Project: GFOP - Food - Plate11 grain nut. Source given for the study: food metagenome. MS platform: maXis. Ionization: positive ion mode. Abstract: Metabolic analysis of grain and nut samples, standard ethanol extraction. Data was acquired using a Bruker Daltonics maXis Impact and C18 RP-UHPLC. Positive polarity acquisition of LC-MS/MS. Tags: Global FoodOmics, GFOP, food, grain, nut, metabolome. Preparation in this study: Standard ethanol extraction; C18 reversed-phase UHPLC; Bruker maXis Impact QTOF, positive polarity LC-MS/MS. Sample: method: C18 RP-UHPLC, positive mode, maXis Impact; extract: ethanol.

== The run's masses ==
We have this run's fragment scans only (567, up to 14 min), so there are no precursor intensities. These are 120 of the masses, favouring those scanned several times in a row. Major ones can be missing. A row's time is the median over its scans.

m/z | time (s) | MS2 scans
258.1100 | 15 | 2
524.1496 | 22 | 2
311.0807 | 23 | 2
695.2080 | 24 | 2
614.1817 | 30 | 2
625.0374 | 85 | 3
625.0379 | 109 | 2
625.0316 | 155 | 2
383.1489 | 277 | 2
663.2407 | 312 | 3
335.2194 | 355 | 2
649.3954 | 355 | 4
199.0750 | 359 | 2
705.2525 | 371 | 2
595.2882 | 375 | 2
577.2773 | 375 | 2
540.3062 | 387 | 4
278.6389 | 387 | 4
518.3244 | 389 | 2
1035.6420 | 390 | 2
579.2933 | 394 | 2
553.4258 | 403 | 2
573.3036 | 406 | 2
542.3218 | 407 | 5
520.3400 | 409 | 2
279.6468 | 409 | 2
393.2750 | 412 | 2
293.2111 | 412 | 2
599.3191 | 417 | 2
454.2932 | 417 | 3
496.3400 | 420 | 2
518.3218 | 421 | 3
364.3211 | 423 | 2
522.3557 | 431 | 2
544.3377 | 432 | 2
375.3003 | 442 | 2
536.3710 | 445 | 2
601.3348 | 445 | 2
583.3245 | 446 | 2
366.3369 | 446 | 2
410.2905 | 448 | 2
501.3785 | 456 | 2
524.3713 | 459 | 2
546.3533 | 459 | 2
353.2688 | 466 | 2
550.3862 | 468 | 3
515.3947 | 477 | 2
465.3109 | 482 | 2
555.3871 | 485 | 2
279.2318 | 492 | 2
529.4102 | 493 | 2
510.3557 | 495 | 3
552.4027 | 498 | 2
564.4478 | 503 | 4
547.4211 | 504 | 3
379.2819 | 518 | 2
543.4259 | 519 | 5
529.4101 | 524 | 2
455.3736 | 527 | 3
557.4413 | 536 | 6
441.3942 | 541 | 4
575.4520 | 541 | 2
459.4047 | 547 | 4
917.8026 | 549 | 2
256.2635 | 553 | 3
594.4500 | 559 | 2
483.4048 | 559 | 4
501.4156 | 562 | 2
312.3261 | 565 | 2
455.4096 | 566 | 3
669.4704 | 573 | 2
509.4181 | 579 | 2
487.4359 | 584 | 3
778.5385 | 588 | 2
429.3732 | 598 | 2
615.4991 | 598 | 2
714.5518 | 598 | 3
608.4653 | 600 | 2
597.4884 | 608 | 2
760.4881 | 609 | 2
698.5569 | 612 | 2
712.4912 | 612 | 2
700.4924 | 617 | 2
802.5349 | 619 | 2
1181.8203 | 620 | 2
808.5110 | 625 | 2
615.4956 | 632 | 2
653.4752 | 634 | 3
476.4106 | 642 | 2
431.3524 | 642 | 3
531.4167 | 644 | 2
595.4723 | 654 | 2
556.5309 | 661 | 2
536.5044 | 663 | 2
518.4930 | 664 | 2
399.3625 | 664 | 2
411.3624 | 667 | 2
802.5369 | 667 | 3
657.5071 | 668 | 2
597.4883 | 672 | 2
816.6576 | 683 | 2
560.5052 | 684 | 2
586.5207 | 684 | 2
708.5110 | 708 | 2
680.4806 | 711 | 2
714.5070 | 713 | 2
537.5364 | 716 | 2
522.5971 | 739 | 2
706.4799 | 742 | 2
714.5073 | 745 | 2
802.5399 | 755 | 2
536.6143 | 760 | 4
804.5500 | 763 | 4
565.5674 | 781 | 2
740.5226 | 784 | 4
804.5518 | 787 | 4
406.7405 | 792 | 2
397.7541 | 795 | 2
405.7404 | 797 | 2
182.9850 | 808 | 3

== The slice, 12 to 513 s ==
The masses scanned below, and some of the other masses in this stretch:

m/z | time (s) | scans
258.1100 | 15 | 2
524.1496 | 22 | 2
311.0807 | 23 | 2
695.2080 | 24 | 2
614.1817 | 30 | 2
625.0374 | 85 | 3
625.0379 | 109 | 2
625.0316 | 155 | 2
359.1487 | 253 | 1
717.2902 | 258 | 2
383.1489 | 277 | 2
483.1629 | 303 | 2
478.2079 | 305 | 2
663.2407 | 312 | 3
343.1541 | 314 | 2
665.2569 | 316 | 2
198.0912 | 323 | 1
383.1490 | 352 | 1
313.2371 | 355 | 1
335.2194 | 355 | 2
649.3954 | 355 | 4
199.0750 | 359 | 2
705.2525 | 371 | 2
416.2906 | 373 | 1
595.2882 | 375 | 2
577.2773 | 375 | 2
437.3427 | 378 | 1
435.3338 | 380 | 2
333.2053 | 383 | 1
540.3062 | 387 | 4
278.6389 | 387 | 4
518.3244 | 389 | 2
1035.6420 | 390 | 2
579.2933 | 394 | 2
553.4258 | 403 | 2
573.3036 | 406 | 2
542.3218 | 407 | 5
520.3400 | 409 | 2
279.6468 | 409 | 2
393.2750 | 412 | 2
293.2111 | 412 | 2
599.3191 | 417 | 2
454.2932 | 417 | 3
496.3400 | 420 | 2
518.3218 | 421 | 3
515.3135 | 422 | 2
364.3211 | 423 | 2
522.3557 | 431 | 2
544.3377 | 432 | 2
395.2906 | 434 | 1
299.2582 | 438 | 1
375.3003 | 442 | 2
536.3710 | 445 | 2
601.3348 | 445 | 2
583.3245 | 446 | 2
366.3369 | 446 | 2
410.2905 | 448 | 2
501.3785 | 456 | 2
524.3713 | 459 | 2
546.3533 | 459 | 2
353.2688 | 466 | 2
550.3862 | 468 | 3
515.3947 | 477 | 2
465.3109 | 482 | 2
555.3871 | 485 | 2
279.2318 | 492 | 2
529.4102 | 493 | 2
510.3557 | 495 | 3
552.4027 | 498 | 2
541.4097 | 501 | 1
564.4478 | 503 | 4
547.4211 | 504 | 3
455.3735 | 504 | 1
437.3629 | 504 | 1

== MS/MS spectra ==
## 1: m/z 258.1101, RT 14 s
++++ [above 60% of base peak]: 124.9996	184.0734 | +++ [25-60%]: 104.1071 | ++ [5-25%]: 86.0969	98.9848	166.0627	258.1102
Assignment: [M+H]+, C8H20NO6P, C[N+](C)(C)CCOP(=O)([O-])OCC(O)CO, Glycero-3-phosphocholine [level 2]. Class: Glycerophospholipids.
Peak formulas, by exact mass:
258.1102 precursor
184.0734 C5H15NO4P+ phosphocholine head group
166.0627 C5H13NO3P+ (C3H8O3 lost)
124.9996 C2H6O4P+ (C6H15NO2 lost)
104.1071 C5H14NO+ choline
98.9848 H4O4P+ (C8H17NO2 lost)
86.0969 C5H12N+ (C3H9O6P lost)

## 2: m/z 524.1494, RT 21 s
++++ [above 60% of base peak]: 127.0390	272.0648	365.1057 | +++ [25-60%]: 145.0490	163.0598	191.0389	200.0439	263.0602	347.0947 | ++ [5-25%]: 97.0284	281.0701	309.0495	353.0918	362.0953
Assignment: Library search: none. No formula scored well. Losses from the precursor: C6H10O5 to 362.0953, C12H20O10 to 200.0439. Low-mass fragments fit 127.0390 C6H7O3+, 97.0284 C5H5O2+.

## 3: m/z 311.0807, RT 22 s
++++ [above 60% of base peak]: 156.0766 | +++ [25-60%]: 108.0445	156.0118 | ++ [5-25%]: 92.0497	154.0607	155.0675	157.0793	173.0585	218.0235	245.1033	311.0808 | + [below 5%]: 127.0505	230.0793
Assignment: [M+H]+ of C12H14N4O4S, probably Sulfadimethoxine, COc1cc(NS(=O)(=O)c2ccc(N)cc2)nc(OC)n1. Estimated probability 0.79. Class: Benzene and substituted derivatives.
Peak formulas, by exact mass:
311.0808 precursor
245.1033 C12H13N4O2+ (H2O2S lost)
218.0235 C6H8N3O4S+ (C6H7N lost)
156.0766 C6H10N3O2+ (C6H5NO2S lost)
156.0118 C6H6NO2S+ (C6H9N3O2 lost)
154.0607 C6H8N3O2+ (C6H7NO2S lost)
127.0505 C5H7N2O2+ (C7H8N2O2S lost)
108.0445 C6H6NO+
92.0497 C6H6N+
Ranked candidates for C12H14N4O4S [M+H]+:
Sulfadimethoxine, COc1cc(NS(=O)(=O)c2ccc(N)cc2)nc(OC)n1, p=79%
sulphamoprine, COc1cc(OC)nc(NS(=O)(=O)c2ccc(N)cc2)n1, p=9%
Sulfadoxine, COc1ncnc(NS(=O)(=O)c2ccc(N)cc2)c1OC, p=5%
something else, p=7%

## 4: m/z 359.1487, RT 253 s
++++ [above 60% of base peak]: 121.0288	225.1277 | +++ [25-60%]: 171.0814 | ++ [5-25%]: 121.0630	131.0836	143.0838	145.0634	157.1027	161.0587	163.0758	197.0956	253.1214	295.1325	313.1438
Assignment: Likely formula C20H22O6 ([M+H]+, ion C20H23O6+). Estimated probability 0.90.
Peak formulas, by exact mass:
313.1438 C19H21O4+ (CH2O2 lost)
295.1325 C19H19O3+ (CH2O2 + H2O lost)
253.1214 C17H17O2+ (C3H6O4 lost)
225.1277 C16H17O+ (C4H6O5 lost)
197.0956 C14H13O+ (C6H10O5 lost)
171.0814 C12H11O+ (C8H12O5 lost)
163.0758 C10H11O2+ (C10H12O4 lost)
161.0587 C10H9O2+ (C10H14O4 lost)
121.0288 C7H5O2+

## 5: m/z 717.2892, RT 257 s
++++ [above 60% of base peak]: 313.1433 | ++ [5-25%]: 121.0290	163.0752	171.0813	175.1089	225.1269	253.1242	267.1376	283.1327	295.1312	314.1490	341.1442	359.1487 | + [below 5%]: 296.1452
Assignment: Ion formula probably C40H45O12+. Estimated probability 0.67.
Peak formulas, by exact mass:
359.1487 C20H23O6+
341.1442 C13H25O10+
313.1433 C19H21O4+
283.1327 C18H19O3+
267.1376 C18H19O2+
225.1269 C16H17O+
171.0813 C12H11O+
163.0752 C10H11O2+
121.0290 C7H5O2+
Ranked candidates for C20H22O6 [2M+H]+:
CC12CC(c3ccoc3)OC(=O)C1CCC13COC(=O)C1CC(=O)CC23, p=13%
something else, p=87%

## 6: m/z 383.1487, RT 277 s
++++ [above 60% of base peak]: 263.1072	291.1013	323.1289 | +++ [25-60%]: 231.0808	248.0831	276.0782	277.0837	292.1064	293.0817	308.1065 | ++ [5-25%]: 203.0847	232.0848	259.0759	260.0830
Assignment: Likely formula C22H22O6 ([M+H]+, ion C22H23O6+). Estimated probability 0.78.
Peak formulas, by exact mass:
323.1289 C20H19O4+ (C2H4O2 lost)
293.0817 C18H13O4+ (C4H10O2 lost)
291.1013 C19H15O3+ (C3H8O3 lost)
276.0782 C18H12O3+•
263.1072 C18H15O2+ (C4H8O4 lost)
260.0830 C18H12O2+•
248.0831 C17H12O2+•
231.0808 C17H11O+ (C5H12O5 lost)
203.0847 C16H11+ (C6H12O6 lost)
Ranked candidates:
COc1cc(-c2c(C)c(COC(C)=O)cc3cc(OC)c(O)cc23)ccc1O as [M+H]+ (in silico), p=7%
COc1cc(C2Oc3c(OC)cc(C=CCO)cc3C2COC(C)=O)ccc1O as [M+H-H2O]+ (in silico), p=3%
something else, p=90%

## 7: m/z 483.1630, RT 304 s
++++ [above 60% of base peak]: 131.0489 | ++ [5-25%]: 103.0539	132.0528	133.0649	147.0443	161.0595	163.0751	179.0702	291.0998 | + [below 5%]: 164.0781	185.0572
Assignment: Likely formula C24H28O9 ([M+Na]+, ion C24H28NaO9+). Estimated probability 0.97. Class: Phenols.
Peak formulas, by exact mass:
291.0998 C17H16NaO3+ (C7H12O6 lost)
185.0572 C10H10NaO2+
179.0702 C10H11O3+
163.0751 C10H11O2+
161.0595 C10H9O2+
147.0443 C9H7O2+
133.0649 C9H9O+
131.0489 C9H7O+
103.0539 C8H7+
Ranked candidates for C24H28O9 [M+Na]+:
COc1cc(C(O)C(COC(C)=O)Oc2ccc(C=CCOC(C)=O)cc2OC)ccc1O, p=50%
COc1cc(C(O)C(COC(C)=O)Oc2ccc(C=CCOC(C)=O)cc2)cc(OC)c1O, p=4%
something else, p=46%

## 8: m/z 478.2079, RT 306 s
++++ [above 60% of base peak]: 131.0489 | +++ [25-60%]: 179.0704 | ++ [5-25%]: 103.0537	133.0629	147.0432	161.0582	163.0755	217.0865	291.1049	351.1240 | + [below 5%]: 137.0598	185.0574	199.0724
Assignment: Appears at about the same time as scan 7, and the two masses fit one molecule, C24H28O9, as [M+Na]+ there and [M+NH4]+ here. Tentatively COc1cc(C(O)C(COC(C)=O)Oc2ccc(C=CCOC(C)=O)cc2OC)ccc1O (C24H28O9, [M+NH4]+). Estimated probability 0.52. Class: Phenols.
Peak formulas, by exact mass:
217.0865 C13H13O3+
179.0704 C10H11O3+
163.0755 C10H11O2+
147.0432 C9H7O2+
137.0598 C8H9O2+
131.0489 C9H7O+
103.0537 C8H7+
Ranked candidates for C24H28O9 [M+NH4]+:
COc1cc(C(O)C(COC(C)=O)Oc2ccc(C=CCOC(C)=O)cc2OC)ccc1O, p=52%
COc1cc(C(O)C(COC(C)=O)Oc2ccc(C=CCOC(C)=O)cc2)cc(OC)c1O, p=3%
something else, p=45%

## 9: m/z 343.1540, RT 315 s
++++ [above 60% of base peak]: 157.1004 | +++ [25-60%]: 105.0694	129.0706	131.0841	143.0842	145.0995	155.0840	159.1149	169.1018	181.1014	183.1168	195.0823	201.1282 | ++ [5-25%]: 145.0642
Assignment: Likely formula C20H22O5 ([M+H]+, ion C20H23O5+). Estimated probability 0.87.
Peak formulas, by exact mass:
201.1282 C14H17O+ (C6H6O4 lost)
183.1168 C14H15+ (C6H8O5 lost)
181.1014 C14H13+ (C6H10O5 lost)
169.1018 C13H13+ (C7H10O5 lost)
157.1004 C12H13+ (C8H10O5 lost)
145.0642 C10H9O+ (C10H14O4 lost)
129.0706 C10H9+
105.0694 C8H9+

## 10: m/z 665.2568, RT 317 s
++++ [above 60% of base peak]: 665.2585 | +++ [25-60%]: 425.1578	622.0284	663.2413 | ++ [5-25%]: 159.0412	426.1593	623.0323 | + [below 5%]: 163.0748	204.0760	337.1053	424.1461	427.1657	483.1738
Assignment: Likely formula C34H42O12 ([M+Na]+, ion C34H42NaO12+).

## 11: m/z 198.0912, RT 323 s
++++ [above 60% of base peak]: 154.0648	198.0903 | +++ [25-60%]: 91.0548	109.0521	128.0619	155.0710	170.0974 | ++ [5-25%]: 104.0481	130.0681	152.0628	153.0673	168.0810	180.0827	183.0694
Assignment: Ion formula probably C13H12NO+. This spectrum alone may not be enough to confirm it. Estimated probability 0.72.
Peak formulas, by exact mass:
198.0903 precursor
170.0974 C12H12N+ (CO lost)
168.0810 C12H10N+ (CH2O lost)
154.0648 C11H8N+ (C2H4O lost)
152.0628 C12H8+•
128.0619 C10H8+•
109.0521 C6H7NO+•
91.0548 C7H7+ (C6H5NO lost)

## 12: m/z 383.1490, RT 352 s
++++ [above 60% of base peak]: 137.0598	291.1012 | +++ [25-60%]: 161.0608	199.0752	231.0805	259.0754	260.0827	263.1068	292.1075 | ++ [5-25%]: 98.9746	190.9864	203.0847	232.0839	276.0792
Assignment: Ion formula C22H23O6+; adduct and structure open. Estimated probability 1.00.
Peak formulas, by exact mass:
291.1012 C19H15O3+ (C3H8O3 lost)
263.1068 C18H15O2+ (C4H8O4 lost)
260.0827 C18H12O2+•
231.0805 C17H11O+ (C5H12O5 lost)
203.0847 C16H11+ (C6H12O6 lost)
199.0752 C13H11O2+ (C9H12O4 lost)
137.0598 C8H9O2+

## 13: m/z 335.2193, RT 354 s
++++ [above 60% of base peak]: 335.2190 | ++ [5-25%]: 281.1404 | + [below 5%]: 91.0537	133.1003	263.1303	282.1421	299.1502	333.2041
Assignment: Ion formula C18H32NaO4+; adduct and structure open. This ion alone may not settle the call.

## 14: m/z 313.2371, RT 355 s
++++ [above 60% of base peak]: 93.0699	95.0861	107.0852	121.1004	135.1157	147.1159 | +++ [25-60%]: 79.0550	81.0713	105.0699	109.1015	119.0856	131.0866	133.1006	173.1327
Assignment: Ion formula C18H33O4+; adduct and structure open. Estimated probability 1.00.
Peak formulas, by exact mass:
147.1159 C11H15+
133.1006 C10H13+
121.1004 C9H13+ (C9H20O4 lost)
119.0856 C9H11+
109.1015 C8H13+
107.0852 C8H11+
105.0699 C8H9+
95.0861 C7H11+
93.0699 C7H9+
79.0550 C6H7+

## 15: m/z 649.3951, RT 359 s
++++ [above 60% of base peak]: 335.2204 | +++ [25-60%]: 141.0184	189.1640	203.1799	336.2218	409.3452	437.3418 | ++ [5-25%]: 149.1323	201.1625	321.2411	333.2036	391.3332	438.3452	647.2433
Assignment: Ion formula C36H57O10+; adduct and structure open.

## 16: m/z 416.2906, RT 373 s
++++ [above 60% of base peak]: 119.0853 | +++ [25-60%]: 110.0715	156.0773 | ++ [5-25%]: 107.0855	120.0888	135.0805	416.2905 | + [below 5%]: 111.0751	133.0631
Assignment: Likely formula C24H37N3O3 ([M+H]+, ion C24H38N3O3+). Estimated probability 0.94. Class: Carboxylic acids and derivatives.
Peak formulas, by exact mass:
416.2905 precursor
156.0773 C6H10N3O2+
135.0805 C9H11O+
119.0853 C9H11+
110.0715 C5H8N3+
107.0855 C8H11+

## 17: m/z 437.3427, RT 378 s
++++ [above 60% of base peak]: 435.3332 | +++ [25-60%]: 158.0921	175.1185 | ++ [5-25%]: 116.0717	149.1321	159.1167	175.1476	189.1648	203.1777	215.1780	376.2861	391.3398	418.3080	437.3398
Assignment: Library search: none. No formula scored well. Low-mass fragments fit 159.1167 C12H15+, 158.0921 C6H12N3O2+, 149.1321 C11H17+.

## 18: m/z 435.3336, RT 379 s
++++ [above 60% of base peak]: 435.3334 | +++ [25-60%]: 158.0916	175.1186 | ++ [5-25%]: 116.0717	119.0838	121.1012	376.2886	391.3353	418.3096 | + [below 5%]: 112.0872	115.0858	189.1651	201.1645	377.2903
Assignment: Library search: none. No formula scored well. Low-mass fragments fit 121.1012 C9H13+, 112.0872 C5H10N3+.

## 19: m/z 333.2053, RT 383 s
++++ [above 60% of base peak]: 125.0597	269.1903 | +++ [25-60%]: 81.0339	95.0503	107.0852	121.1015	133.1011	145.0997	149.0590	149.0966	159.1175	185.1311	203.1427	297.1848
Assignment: Ion formula C20H29O4+; adduct and structure open. Estimated probability 0.98. Class: Prenol lipids.
Peak formulas, by exact mass:
297.1848 C20H25O2+ (2 H2O lost)
269.1903 C19H25O+ (CH2O2 + H2O lost)
203.1427 C14H19O+ (C6H10O3 lost)
159.1175 C12H15+ (C8H14O4 lost)
149.0966 C10H13O+ (C10H16O3 lost)
149.0590 C9H9O2+ (C11H20O2 lost)
133.1011 C10H13+
125.0597 C7H9O2+
121.1015 C9H13+
107.0852 C8H11+
81.0339 C5H5O+

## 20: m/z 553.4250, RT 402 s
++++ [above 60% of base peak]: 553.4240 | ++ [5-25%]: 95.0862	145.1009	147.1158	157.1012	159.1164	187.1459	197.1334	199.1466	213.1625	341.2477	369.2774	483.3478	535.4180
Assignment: Ion formula probably C36H57O4+.

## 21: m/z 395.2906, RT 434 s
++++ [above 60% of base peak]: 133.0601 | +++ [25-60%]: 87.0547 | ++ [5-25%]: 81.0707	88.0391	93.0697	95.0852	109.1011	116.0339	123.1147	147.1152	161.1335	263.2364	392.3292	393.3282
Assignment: A weak lead: FA 18:2 amide of asparagine, C22H38N2O4, [M+H]+. Estimated probability 0.68.
Peak formulas, by exact mass:
263.2364 C18H31O+ (C4H8N2O3 lost)
161.1335 C12H17+
133.0601 C4H9N2O3+
116.0339 C4H6NO3+
109.1011 C8H13+
95.0852 C7H11+
93.0697 C7H9+
88.0391 C3H6NO2+
87.0547 C3H7N2O+
81.0707 C6H9+

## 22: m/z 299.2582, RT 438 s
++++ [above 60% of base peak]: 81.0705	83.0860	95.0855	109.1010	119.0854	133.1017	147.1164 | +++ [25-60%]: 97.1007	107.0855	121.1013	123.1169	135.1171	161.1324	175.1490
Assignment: A weak lead: FA 18:1;O, C18H34O3, [M+H]+. Estimated probability 0.51.
Peak formulas, by exact mass:
161.1324 C12H17+
147.1164 C11H15+
135.1171 C10H15+
133.1017 C10H13+
123.1169 C9H15+ (C9H20O3 lost)
121.1013 C9H13+
119.0854 C9H11+
109.1010 C8H13+ (C10H22O3 lost)
107.0855 C8H11+
97.1007 C7H13+
95.0855 C7H11+
83.0860 C6H11+
81.0705 C6H9+

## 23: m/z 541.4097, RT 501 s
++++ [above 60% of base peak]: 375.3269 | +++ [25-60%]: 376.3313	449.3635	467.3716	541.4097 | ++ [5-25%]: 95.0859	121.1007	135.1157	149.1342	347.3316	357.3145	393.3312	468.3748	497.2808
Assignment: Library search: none. Formula candidates: C31H57O7+ 0.66. The first would be C31H56O7 as [M+H]+. Assuming C31H57O7+: fragments: 467.3716 C28H51O5+, 449.3635 C28H49O4+, 375.3269 C25H43O2+, 347.3316 C24H43O+, 121.1007 C9H13+, 95.0859 C7H11+.

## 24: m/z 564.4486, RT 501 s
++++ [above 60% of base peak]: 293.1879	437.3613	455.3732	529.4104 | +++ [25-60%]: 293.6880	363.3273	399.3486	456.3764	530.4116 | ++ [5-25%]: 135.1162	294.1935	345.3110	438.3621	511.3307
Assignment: Ion formula C30H62NO8+; adduct and structure open. Estimated probability 0.97. Class: Glycerolipids.
Peak formulas, by exact mass:
529.4104 C30H57O7+ (H2O + NH3 lost)
455.3732 C27H51O5+
437.3613 C27H49O4+
399.3486 C27H45NO+•
135.1162 C10H15+

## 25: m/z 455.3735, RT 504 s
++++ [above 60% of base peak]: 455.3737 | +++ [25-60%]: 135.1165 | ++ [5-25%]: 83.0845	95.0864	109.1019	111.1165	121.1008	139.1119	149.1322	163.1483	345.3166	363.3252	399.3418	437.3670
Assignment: Ion formula probably C27H51O5+.

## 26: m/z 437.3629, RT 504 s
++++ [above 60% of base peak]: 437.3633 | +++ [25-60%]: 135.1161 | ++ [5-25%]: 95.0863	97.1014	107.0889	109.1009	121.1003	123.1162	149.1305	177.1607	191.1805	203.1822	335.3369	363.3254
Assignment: Ion formula probably C27H49O4+. This ion alone may not settle the call. Estimated probability 0.76.
Peak formulas, by exact mass:
437.3633 precursor
363.3254 C24H43O2+ (C3H6O2 lost)
135.1161 C10H15+
123.1162 C9H15+
121.1003 C9H13+
109.1009 C8H13+
97.1014 C7H13+
95.0863 C7H11+

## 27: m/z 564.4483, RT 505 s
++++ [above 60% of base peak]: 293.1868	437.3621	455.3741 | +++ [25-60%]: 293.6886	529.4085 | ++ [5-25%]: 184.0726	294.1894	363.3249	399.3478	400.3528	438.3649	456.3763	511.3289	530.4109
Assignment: Likely formula C30H58O8 ([M+NH4]+, ion C30H62NO8+). Estimated probability 0.97. Class: Glycerolipids.
Peak formulas, by exact mass:
529.4085 C30H57O7+ (H2O + NH3 lost)
455.3741 C27H51O5+
437.3621 C27H49O4+
399.3478 C24H47O4+ (C6H15NO4 lost)
Ranked candidates for C30H58O8 [M+NH4]+:
bis(2,3-dihydroxypropyl) tetracosanedioate, O=C(CCCCCCCCCCCCCCCCCCCCCCC(=O)OCC(O)CO)OCC(O)CO, p=29%
O=C(CCCCCCCCCCCCCCCCCCCCCCC(=O)OC(CO)CO)OC(CO)CO (in silico), p=4%
something else, p=67%

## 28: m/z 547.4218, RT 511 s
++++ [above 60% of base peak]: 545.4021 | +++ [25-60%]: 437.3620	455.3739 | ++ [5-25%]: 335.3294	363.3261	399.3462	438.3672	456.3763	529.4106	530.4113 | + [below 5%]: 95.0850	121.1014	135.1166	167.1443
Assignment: Appears at about the same time as scan 27, and the two masses fit one molecule, C30H58O8, as [M+NH4]+ there and [M+H]+ here. So this ion is probably C30H59O8+.

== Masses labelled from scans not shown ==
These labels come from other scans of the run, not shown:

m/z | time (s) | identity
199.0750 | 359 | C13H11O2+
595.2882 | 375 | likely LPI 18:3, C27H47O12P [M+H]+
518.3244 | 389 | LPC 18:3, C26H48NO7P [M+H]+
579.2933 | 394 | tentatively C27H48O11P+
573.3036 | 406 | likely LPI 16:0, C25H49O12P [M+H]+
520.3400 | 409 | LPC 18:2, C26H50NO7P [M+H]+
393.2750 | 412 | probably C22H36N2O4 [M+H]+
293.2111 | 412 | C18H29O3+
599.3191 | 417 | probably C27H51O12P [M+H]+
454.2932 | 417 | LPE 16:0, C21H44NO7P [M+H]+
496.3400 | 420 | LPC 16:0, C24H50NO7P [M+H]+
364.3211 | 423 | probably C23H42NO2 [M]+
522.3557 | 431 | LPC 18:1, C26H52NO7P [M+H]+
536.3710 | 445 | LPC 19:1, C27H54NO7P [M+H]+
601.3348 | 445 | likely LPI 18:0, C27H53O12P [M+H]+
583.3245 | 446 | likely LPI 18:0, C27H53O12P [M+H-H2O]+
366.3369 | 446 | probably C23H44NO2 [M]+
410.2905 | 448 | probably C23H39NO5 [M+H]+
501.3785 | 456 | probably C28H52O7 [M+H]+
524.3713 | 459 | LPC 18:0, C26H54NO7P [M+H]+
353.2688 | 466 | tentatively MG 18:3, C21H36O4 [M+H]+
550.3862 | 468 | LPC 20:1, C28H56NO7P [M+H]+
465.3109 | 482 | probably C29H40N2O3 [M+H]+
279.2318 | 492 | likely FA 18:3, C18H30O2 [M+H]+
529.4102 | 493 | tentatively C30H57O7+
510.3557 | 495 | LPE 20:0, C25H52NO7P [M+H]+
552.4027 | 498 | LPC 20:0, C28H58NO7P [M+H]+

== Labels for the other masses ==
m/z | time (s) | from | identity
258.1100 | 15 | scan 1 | putatively Glycero-3-phosphocholine, C8H20NO6P [M+H]+
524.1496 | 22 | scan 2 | no label
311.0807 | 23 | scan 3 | likely Sulfadimethoxine, C12H14N4O4S [M+H]+, often an added standard
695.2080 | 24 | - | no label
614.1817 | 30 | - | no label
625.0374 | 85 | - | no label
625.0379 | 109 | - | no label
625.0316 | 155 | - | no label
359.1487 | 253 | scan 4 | probably C20H22O6 [M+H]+
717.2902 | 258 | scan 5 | tentatively C40H45O12+
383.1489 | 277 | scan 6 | probably C22H22O6 [M+H]+
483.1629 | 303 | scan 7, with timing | probably [M+Na]+ of the molecule that gives 478.2079 (C24H28O9)
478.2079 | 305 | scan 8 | tentatively COc1cc(C(O)C(COC(C)=O)Oc2ccc(C=CCOC(C)=O)cc2OC)ccc1O, C24H28O9 [M+NH4]+
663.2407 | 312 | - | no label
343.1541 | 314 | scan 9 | probably C20H22O5 [M+H]+
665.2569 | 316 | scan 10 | probably C34H42O12 [M+Na]+
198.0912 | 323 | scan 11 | tentatively C13H12NO+
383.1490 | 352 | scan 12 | C22H23O6+
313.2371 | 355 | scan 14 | C18H33O4+
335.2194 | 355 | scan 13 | probably C18H32NaO4+
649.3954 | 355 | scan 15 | probably C36H57O10+
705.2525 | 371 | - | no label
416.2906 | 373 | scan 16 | probably C24H37N3O3 [M+H]+
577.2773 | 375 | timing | probably [M+H-H2O]+ of the molecule that gives 595.2882 (likely LPI 18:3)
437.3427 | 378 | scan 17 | no label
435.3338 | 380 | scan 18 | no label
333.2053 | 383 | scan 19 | C20H29O4+
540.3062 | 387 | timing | probably [M+Na]+ of the molecule that gives 518.3244 (LPC 18:3)
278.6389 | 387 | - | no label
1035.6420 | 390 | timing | probably [2M+H]+ of the molecule that gives 518.3244 (LPC 18:3)
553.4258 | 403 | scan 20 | tentatively C36H57O4+
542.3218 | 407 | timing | probably [M+Na]+ of the molecule that gives 520.3400 (LPC 18:2)
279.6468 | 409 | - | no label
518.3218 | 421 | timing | probably [M+Na]+ of the molecule that gives 496.3400 (LPC 16:0)
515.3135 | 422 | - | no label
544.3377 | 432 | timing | probably [M+Na]+ of the molecule that gives 522.3557 (LPC 18:1)
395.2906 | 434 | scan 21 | tentatively FA 18:2 amide of asparagine, C22H38N2O4 [M+H]+
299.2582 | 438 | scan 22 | tentatively FA 18:1;O, C18H34O3 [M+H]+
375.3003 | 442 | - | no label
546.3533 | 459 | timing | probably [M+Na]+ of the molecule that gives 524.3713 (LPC 18:0)
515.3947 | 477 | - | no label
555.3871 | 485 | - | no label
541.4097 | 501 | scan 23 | no label
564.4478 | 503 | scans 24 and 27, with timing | probably [M+NH4]+ of the molecule that gives 547.4211 (C30H58O8)
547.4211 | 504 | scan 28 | probably C30H58O8 [M+H]+
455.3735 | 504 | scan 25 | tentatively C27H51O5+
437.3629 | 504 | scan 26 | tentatively C27H49O4+

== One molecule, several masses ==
- At 305 s, 2 masses probably come from one molecule, tentatively COc1cc(C(O)C(COC(C)=O)Oc2ccc(C=CCOC(C)=O)cc2OC)ccc1O (C24H28O9): 478.2079 [M+NH4]+ and 483.1629 [M+Na]+.
- At 375 s, 2 masses probably come from one molecule, likely LPI 18:3 (C27H47O12P): 595.2882 [M+H]+ and 577.2773 [M+H-H2O]+.
- At 389 s, 3 masses probably come from one molecule, LPC 18:3 (C26H48NO7P): 518.3244 [M+H]+, 540.3062 [M+Na]+ and 1035.6420 [2M+H]+.
- At 409 s, 2 masses probably come from one molecule, LPC 18:2 (C26H50NO7P): 520.3400 [M+H]+ and 542.3218 [M+Na]+.
- At 420 s, 2 masses probably come from one molecule, LPC 16:0 (C24H50NO7P): 496.3400 [M+H]+ and 518.3218 [M+Na]+.
- At 431 s, 2 masses probably come from one molecule, LPC 18:1 (C26H52NO7P): 522.3557 [M+H]+ and 544.3377 [M+Na]+.
- At 459 s, 2 masses probably come from one molecule, LPC 18:0 (C26H54NO7P): 524.3713 [M+H]+ and 546.3533 [M+Na]+.
- At 504 s, 2 masses probably come from one molecule, C30H58O8: 547.4211 [M+H]+ and 564.4478 [M+NH4]+.